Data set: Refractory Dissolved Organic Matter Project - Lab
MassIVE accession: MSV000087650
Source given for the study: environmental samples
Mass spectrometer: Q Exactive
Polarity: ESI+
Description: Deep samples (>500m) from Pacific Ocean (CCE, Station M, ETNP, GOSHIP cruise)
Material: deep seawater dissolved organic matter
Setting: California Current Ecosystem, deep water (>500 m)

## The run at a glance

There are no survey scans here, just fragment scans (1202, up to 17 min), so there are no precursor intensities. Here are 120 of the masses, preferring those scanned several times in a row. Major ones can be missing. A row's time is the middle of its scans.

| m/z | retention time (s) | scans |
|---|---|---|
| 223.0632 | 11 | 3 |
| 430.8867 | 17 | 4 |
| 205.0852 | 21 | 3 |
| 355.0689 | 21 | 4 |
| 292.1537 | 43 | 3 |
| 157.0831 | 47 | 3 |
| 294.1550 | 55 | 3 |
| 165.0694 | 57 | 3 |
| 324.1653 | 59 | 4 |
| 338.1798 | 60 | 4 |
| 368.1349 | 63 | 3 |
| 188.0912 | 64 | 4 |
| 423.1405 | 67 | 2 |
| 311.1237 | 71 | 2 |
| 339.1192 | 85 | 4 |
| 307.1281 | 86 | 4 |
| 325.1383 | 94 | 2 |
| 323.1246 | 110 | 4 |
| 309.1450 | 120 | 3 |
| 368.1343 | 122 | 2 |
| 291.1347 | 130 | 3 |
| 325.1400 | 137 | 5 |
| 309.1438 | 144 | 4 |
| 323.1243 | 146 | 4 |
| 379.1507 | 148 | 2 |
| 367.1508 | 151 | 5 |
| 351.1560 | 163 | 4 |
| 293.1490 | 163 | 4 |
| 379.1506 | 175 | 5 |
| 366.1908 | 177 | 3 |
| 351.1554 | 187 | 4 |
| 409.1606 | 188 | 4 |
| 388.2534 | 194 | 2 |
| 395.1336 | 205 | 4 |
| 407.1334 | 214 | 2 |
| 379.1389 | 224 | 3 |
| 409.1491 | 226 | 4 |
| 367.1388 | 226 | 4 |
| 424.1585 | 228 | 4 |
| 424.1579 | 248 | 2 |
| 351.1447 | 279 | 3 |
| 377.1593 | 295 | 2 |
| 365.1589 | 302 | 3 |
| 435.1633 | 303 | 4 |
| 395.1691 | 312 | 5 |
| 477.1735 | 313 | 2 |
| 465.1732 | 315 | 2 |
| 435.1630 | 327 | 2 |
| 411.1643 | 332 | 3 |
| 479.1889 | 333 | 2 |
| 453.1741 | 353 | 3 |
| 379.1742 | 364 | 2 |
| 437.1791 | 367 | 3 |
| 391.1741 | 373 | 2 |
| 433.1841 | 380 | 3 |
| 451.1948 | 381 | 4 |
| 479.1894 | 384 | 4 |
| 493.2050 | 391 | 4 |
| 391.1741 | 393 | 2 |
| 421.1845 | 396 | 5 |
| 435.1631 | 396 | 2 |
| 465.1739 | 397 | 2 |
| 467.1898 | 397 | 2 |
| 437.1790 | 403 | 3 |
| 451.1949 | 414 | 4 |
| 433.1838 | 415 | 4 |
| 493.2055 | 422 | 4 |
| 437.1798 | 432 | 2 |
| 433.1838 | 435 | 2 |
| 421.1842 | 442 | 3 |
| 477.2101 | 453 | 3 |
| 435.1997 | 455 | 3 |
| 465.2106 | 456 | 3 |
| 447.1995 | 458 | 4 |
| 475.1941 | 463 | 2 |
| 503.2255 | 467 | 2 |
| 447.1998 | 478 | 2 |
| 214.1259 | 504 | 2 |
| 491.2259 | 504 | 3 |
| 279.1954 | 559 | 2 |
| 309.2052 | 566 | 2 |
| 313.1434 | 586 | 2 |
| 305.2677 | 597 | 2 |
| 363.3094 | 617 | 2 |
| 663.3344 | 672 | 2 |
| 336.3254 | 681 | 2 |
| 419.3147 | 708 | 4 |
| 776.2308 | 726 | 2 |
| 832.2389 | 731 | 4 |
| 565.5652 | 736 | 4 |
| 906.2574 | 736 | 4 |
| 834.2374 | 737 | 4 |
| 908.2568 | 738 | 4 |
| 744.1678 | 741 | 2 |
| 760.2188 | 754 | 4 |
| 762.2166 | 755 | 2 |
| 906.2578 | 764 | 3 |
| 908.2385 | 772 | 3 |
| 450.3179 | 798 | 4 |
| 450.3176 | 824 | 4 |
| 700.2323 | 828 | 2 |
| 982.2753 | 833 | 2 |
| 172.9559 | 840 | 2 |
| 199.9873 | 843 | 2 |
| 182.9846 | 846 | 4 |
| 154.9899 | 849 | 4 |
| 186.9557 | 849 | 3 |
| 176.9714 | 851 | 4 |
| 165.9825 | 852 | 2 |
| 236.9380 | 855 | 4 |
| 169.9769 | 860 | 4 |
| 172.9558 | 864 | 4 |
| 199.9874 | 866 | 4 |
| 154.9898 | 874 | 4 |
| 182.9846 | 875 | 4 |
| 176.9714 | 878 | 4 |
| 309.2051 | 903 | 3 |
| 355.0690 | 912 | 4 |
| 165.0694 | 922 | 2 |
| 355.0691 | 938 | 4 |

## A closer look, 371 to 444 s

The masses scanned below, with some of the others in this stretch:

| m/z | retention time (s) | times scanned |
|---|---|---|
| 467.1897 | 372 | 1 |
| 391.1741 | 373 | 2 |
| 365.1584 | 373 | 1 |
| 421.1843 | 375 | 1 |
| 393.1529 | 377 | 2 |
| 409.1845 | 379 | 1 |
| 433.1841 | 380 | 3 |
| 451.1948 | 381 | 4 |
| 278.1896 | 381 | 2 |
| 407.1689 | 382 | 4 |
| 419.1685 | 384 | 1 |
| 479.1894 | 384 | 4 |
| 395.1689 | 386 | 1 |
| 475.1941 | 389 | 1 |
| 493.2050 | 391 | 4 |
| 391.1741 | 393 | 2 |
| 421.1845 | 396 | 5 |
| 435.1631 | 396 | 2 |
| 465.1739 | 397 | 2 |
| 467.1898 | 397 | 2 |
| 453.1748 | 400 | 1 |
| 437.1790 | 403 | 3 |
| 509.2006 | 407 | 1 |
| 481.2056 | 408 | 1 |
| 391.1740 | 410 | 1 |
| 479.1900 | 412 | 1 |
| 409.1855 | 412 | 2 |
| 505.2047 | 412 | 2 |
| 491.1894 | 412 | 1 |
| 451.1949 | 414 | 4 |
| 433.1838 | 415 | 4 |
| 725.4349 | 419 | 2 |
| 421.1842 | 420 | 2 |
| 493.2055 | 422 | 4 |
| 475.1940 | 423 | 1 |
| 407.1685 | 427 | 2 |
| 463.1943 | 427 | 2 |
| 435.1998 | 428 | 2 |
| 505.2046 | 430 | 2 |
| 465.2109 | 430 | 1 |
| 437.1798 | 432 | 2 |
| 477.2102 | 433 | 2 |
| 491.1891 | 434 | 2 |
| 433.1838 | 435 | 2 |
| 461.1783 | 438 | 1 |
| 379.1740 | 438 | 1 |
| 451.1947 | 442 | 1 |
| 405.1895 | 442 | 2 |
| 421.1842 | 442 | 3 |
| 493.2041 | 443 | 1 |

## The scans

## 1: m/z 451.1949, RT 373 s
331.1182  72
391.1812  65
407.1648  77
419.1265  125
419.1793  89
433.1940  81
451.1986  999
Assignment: Ion formula probably C23H31O9+. This scan alone may not settle the call.

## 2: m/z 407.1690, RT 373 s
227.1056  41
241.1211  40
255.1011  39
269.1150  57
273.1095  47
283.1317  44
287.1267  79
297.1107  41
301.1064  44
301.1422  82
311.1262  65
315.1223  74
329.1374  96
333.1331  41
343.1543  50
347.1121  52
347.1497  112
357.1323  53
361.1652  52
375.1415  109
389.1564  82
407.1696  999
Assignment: C21H27O8+; most likely C21H26O8 as [M+H]+. No structure assigned.
Fragment ions:
m/z 407.1696 precursor
m/z 389.1564 C21H25O7+
m/z 375.1415 C20H23O7+
m/z 357.1323 C20H21O6+
m/z 329.1374 C19H21O5+
m/z 311.1262 C19H19O4+
m/z 301.1422 C18H21O4+
m/z 301.1064 C17H17O5+
m/z 297.1107 C18H17O4+
m/z 287.1267 C17H19O4+
m/z 283.1317 C18H19O3+
m/z 269.1150 C17H17O3+
m/z 255.1011 C16H15O3+
m/z 241.1211 C16H17O2+
m/z 227.1056 C15H15O2+

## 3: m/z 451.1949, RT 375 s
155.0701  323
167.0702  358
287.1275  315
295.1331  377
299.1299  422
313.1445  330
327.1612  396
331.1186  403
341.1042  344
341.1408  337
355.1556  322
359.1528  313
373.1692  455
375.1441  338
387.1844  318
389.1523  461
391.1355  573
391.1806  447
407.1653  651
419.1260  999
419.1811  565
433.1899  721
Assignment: The ion is C23H31O9+. This scan alone may not settle the call.

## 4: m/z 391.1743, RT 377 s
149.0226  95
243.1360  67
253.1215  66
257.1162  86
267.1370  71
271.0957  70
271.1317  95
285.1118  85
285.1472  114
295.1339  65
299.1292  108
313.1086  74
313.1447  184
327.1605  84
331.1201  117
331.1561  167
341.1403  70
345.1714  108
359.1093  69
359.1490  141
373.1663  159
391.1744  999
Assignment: The ion is C21H27O7+. This scan alone may not settle the call.

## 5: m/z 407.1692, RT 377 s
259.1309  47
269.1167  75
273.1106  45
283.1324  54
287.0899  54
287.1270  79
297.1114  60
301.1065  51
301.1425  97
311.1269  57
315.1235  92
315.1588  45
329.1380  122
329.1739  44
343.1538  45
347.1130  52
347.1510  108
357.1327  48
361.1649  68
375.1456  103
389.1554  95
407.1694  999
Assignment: C21H27O8+; most likely C21H26O8 as [M+H]+. No structure assigned.
Fragment ions:
m/z 407.1694 precursor
m/z 329.1739 C20H25O4+
m/z 311.1269 C19H19O4+
m/z 301.1425 C18H21O4+
m/z 301.1065 C17H17O5+
m/z 297.1114 C18H17O4+
m/z 287.1270 C17H19O4+
m/z 287.0899 C16H15O5+
m/z 283.1324 C18H19O3+
m/z 273.1106 C16H17O4+
m/z 269.1167 C17H17O3+
m/z 259.1309 C16H19O3+

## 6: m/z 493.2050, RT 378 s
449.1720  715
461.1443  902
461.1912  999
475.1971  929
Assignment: The ion is C25H33O10+. This scan alone may not settle the call.

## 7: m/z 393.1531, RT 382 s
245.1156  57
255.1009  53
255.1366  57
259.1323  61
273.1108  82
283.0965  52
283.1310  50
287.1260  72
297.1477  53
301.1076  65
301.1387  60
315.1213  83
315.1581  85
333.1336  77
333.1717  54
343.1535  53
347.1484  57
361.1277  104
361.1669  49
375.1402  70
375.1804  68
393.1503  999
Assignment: Ion formula probably C20H25O8+.
Fragment ions:
m/z 393.1503 precursor
m/z 315.1581 C19H23O4+
m/z 315.1213 C18H19O5+
m/z 297.1477 C19H21O3+
m/z 287.1260 C17H19O4+
m/z 283.1310 C18H19O3+
m/z 273.1108 C16H17O4+
m/z 259.1323 C16H19O3+
m/z 255.1366 C17H19O2+
m/z 255.1009 C16H15O3+
m/z 245.1156 C15H17O3+

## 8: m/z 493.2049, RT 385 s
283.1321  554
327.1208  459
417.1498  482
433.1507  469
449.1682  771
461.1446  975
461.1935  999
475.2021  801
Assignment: Ion formula probably C25H33O10+. This scan alone may not settle the call.

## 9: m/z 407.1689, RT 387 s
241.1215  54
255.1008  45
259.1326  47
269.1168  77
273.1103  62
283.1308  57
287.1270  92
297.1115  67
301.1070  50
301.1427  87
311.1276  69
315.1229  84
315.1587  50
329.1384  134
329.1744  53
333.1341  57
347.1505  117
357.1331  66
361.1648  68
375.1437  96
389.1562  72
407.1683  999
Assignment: C21H27O8+; most likely C21H26O8 as [M+H]+. No structure assigned.

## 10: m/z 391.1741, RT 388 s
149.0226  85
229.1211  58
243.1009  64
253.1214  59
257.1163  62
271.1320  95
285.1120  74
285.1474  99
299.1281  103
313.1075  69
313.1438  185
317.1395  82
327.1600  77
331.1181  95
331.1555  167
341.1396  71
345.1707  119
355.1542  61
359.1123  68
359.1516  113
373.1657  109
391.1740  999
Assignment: The ion is C21H27O7+. This scan alone may not settle the call.

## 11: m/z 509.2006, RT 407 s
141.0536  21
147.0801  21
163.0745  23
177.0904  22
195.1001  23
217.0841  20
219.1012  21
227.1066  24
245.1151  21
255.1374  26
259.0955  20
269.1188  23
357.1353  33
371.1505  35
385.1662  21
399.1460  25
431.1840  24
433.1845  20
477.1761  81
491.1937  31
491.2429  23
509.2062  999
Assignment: Low-mass fragments fit 141.0536 C7H9O3+.

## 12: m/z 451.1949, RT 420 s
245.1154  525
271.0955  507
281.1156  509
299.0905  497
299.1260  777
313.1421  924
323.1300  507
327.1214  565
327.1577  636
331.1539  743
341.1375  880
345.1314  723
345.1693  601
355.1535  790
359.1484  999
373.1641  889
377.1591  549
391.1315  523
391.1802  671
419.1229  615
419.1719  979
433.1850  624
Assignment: C23H31O9+; most likely C23H30O9 as [M+H]+. No structure assigned.

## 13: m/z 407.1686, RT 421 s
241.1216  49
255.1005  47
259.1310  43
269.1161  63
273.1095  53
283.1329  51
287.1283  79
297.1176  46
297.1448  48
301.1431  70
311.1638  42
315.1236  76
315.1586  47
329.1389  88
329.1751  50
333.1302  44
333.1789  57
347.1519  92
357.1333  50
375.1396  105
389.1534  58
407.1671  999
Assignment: The ion is C21H27O8+. This scan alone may not settle the call.

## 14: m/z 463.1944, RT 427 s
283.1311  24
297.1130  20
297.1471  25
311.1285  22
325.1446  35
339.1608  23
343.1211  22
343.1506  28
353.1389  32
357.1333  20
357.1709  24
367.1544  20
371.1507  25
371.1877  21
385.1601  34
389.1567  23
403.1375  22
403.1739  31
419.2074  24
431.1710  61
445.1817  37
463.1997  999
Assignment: Mass differences fit H2O to 445.1817, C6H12O6 to 283.1311.

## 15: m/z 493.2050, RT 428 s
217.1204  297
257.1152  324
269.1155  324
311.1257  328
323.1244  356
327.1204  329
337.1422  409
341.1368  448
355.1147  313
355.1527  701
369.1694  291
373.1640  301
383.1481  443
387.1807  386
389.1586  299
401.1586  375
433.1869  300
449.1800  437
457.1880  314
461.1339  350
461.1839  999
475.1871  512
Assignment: Ion formula probably C25H33O10+.

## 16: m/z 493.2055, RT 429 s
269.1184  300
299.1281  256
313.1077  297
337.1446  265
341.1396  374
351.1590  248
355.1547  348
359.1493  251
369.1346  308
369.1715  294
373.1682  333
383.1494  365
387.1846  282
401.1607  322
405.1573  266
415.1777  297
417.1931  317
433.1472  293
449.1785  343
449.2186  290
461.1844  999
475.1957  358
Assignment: Ion formula probably C25H33O10+. This scan alone may not settle the call.

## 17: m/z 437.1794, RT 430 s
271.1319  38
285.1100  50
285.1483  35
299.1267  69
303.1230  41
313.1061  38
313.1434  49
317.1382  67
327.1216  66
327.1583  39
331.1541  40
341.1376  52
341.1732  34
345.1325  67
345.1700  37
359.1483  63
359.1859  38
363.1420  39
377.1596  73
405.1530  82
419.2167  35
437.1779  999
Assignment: Ion formula probably C22H29O9+.
Fragment ions:
m/z 437.1779 precursor
m/z 405.1530 C21H25O8+
m/z 363.1420 C19H23O7+
m/z 345.1325 C19H21O6+
m/z 341.1732 C21H25O4+
m/z 341.1376 C20H21O5+
m/z 327.1583 C20H23O4+
m/z 327.1216 C19H19O5+
m/z 299.1267 C18H19O4+
m/z 285.1100 C17H17O4+
m/z 271.1319 C17H19O3+

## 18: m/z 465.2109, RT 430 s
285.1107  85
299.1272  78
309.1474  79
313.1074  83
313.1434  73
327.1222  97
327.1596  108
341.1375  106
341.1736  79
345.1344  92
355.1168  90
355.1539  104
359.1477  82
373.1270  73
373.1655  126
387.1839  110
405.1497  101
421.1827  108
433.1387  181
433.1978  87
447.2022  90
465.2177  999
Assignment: C24H33O9+; most likely C24H32O9 as [M+H]+. No structure assigned.

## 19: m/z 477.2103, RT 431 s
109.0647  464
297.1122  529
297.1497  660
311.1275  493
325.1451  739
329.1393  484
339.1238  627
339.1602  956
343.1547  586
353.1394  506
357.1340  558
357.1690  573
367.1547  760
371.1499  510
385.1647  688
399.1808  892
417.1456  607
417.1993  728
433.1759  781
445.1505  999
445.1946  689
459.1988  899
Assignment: The ion is C25H33O9+. This scan alone may not settle the call.

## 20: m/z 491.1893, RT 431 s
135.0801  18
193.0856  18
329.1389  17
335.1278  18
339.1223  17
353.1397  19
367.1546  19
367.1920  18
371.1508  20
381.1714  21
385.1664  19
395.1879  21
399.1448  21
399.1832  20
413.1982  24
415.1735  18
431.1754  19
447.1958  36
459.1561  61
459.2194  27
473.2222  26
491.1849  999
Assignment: Low-mass fragments fit 135.0801 C9H11O+.

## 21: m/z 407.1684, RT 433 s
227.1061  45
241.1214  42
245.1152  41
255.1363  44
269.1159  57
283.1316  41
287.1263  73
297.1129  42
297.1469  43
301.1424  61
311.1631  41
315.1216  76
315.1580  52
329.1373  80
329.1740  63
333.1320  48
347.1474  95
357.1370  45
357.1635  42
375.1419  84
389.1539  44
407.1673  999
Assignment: C21H27O8+; most likely C21H26O8 as [M+H]+. No structure assigned.
Fragment ions:
m/z 407.1673 precursor
m/z 375.1419 C20H23O7+
m/z 347.1474 C19H23O6+
m/z 333.1320 C18H21O6+
m/z 329.1740 C20H25O4+
m/z 329.1373 C19H21O5+
m/z 315.1580 C19H23O4+
m/z 315.1216 C18H19O5+
m/z 311.1631 C20H23O3+
m/z 301.1424 C18H21O4+
m/z 297.1469 C19H21O3+
m/z 287.1263 C17H19O4+
m/z 283.1316 C18H19O3+
m/z 269.1159 C17H17O3+
m/z 255.1363 C17H19O2+
m/z 245.1152 C15H17O3+
m/z 241.1214 C16H17O2+
m/z 227.1061 C15H15O2+

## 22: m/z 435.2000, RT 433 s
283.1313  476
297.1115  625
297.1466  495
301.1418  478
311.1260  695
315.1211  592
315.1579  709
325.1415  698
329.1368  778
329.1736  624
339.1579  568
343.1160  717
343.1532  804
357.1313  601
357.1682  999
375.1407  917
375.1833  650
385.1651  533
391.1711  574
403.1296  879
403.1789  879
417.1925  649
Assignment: C23H31O8+; most likely C23H30O8 as [M+H]+. No structure assigned.
Fragment ions:
m/z 357.1682 C21H25O5+
m/z 357.1313 C20H21O6+
m/z 343.1532 C20H23O5+
m/z 339.1579 C21H23O4+
m/z 329.1736 C20H25O4+
m/z 329.1368 C19H21O5+
m/z 325.1415 C20H21O4+
m/z 315.1579 C19H23O4+
m/z 315.1211 C18H19O5+
m/z 301.1418 C18H21O4+
m/z 297.1466 C19H21O3+
m/z 283.1313 C18H19O3+

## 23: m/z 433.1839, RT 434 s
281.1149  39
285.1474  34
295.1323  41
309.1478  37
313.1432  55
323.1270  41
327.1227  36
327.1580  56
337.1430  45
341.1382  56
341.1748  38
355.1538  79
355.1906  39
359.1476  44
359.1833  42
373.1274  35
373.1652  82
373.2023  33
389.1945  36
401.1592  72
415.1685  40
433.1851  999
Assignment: C23H29O8+; most likely C23H28O8 as [M+H]+. No structure assigned.

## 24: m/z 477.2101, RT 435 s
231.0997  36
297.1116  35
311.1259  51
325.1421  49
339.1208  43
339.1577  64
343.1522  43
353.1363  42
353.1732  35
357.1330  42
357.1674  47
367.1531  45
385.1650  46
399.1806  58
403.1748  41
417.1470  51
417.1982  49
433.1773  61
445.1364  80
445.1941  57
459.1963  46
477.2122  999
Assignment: Ion formula probably C25H33O9+.
Fragment ions:
m/z 477.2122 precursor
m/z 367.1531 C22H23O5+
m/z 357.1674 C21H25O5+
m/z 353.1732 C22H25O4+
m/z 343.1522 C20H23O5+
m/z 339.1577 C21H23O4+
m/z 325.1421 C20H21O4+
m/z 311.1259 C19H19O4+
m/z 297.1116 C18H17O4+
m/z 231.0997 C14H15O3+

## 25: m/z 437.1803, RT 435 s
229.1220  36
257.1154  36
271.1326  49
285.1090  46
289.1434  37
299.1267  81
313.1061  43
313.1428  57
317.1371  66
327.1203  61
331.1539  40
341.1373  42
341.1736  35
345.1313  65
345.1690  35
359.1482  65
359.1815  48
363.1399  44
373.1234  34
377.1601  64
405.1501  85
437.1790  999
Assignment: Ion formula probably C22H29O9+.
Fragment ions:
m/z 437.1790 precursor
m/z 359.1482 C20H23O6+
m/z 345.1313 C19H21O6+
m/z 341.1736 C21H25O4+
m/z 341.1373 C20H21O5+
m/z 327.1203 C19H19O5+
m/z 317.1371 C18H21O5+
m/z 313.1428 C19H21O4+
m/z 299.1267 C18H19O4+
m/z 257.1154 C16H17O3+
m/z 229.1220 C15H17O2+

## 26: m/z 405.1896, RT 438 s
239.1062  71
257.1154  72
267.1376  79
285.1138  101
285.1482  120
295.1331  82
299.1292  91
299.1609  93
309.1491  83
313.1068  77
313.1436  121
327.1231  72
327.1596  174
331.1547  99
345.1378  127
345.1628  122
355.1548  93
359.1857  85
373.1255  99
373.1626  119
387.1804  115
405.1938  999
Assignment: Mass differences fit CH4O to 373.1626.

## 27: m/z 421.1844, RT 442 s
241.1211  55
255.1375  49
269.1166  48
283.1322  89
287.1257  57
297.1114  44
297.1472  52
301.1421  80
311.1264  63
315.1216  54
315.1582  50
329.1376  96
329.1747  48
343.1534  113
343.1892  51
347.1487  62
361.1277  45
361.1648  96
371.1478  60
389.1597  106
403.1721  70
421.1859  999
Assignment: C22H29O8+; most likely C22H28O8 as [M+H]+. No structure assigned.
Fragment ions:
m/z 421.1859 precursor
m/z 403.1721 C22H27O7+
m/z 371.1478 C21H23O6+
m/z 343.1892 C21H27O4+
m/z 329.1376 C19H21O5+
m/z 315.1582 C19H23O4+
m/z 315.1216 C18H19O5+
m/z 311.1264 C19H19O4+
m/z 301.1421 C18H21O4+
m/z 297.1472 C19H21O3+
m/z 287.1257 C17H19O4+
m/z 283.1322 C18H19O3+
m/z 269.1166 C17H17O3+
m/z 255.1375 C17H19O2+
m/z 241.1211 C16H17O2+

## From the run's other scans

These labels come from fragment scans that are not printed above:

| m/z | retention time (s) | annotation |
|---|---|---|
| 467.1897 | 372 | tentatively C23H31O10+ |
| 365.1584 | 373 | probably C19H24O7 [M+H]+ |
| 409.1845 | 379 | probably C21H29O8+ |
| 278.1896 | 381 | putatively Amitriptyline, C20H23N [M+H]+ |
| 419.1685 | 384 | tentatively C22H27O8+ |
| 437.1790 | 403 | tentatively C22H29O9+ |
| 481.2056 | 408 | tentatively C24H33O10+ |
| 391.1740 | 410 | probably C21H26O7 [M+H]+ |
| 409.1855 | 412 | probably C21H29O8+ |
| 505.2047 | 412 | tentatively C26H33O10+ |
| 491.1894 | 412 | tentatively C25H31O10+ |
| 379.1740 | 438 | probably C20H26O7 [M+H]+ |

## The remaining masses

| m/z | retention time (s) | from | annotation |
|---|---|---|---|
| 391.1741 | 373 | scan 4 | probably C21H27O7+ |
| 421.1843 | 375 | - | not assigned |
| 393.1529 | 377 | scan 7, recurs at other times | tentatively C20H25O8+ (perhaps background, or a peak's tail) |
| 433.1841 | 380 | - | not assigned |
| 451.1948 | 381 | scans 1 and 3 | tentatively C23H31O9+ |
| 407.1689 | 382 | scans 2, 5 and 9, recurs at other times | probably C21H26O8 [M+H]+ (perhaps background, or a peak's tail) |
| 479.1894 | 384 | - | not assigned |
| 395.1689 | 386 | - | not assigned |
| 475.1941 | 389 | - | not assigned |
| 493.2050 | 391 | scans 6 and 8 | probably C25H33O10+ |
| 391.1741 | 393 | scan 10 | probably C21H27O7+ |
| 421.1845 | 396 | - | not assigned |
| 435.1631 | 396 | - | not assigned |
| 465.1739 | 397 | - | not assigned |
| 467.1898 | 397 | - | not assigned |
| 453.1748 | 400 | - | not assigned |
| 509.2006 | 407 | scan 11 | not assigned |
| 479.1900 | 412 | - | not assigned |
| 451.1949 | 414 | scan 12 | probably C23H30O9 [M+H]+ |
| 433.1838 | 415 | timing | probably [M+H-H2O]+ of the molecule that gives 451.1949 (C23H30O9) |
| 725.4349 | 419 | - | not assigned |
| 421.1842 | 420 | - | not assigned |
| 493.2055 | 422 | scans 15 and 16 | tentatively C25H33O10+ |
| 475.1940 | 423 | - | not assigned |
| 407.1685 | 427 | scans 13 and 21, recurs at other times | probably C21H26O8 [M+H]+ (perhaps background, or a peak's tail) |
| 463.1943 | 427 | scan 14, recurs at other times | not assigned (perhaps background, or a peak's tail) |
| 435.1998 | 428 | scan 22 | probably C23H30O8 [M+H]+ |
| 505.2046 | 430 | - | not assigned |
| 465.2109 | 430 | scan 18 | probably C24H32O9 [M+H]+ |
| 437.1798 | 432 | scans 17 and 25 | tentatively C22H29O9+ |
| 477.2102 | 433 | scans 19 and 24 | probably C25H33O9+ |
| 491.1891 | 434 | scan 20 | not assigned |
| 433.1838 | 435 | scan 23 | probably C23H28O8 [M+H]+ |
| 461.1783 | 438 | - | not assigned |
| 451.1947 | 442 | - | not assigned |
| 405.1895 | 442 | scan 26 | not assigned |
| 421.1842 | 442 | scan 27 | probably C22H28O8 [M+H]+ |
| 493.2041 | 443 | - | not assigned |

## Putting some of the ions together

- At 414 s, 2 masses probably come from one molecule, C23H30O9: 451.1949 [M+H]+ and 433.1838 [M+H-H2O]+.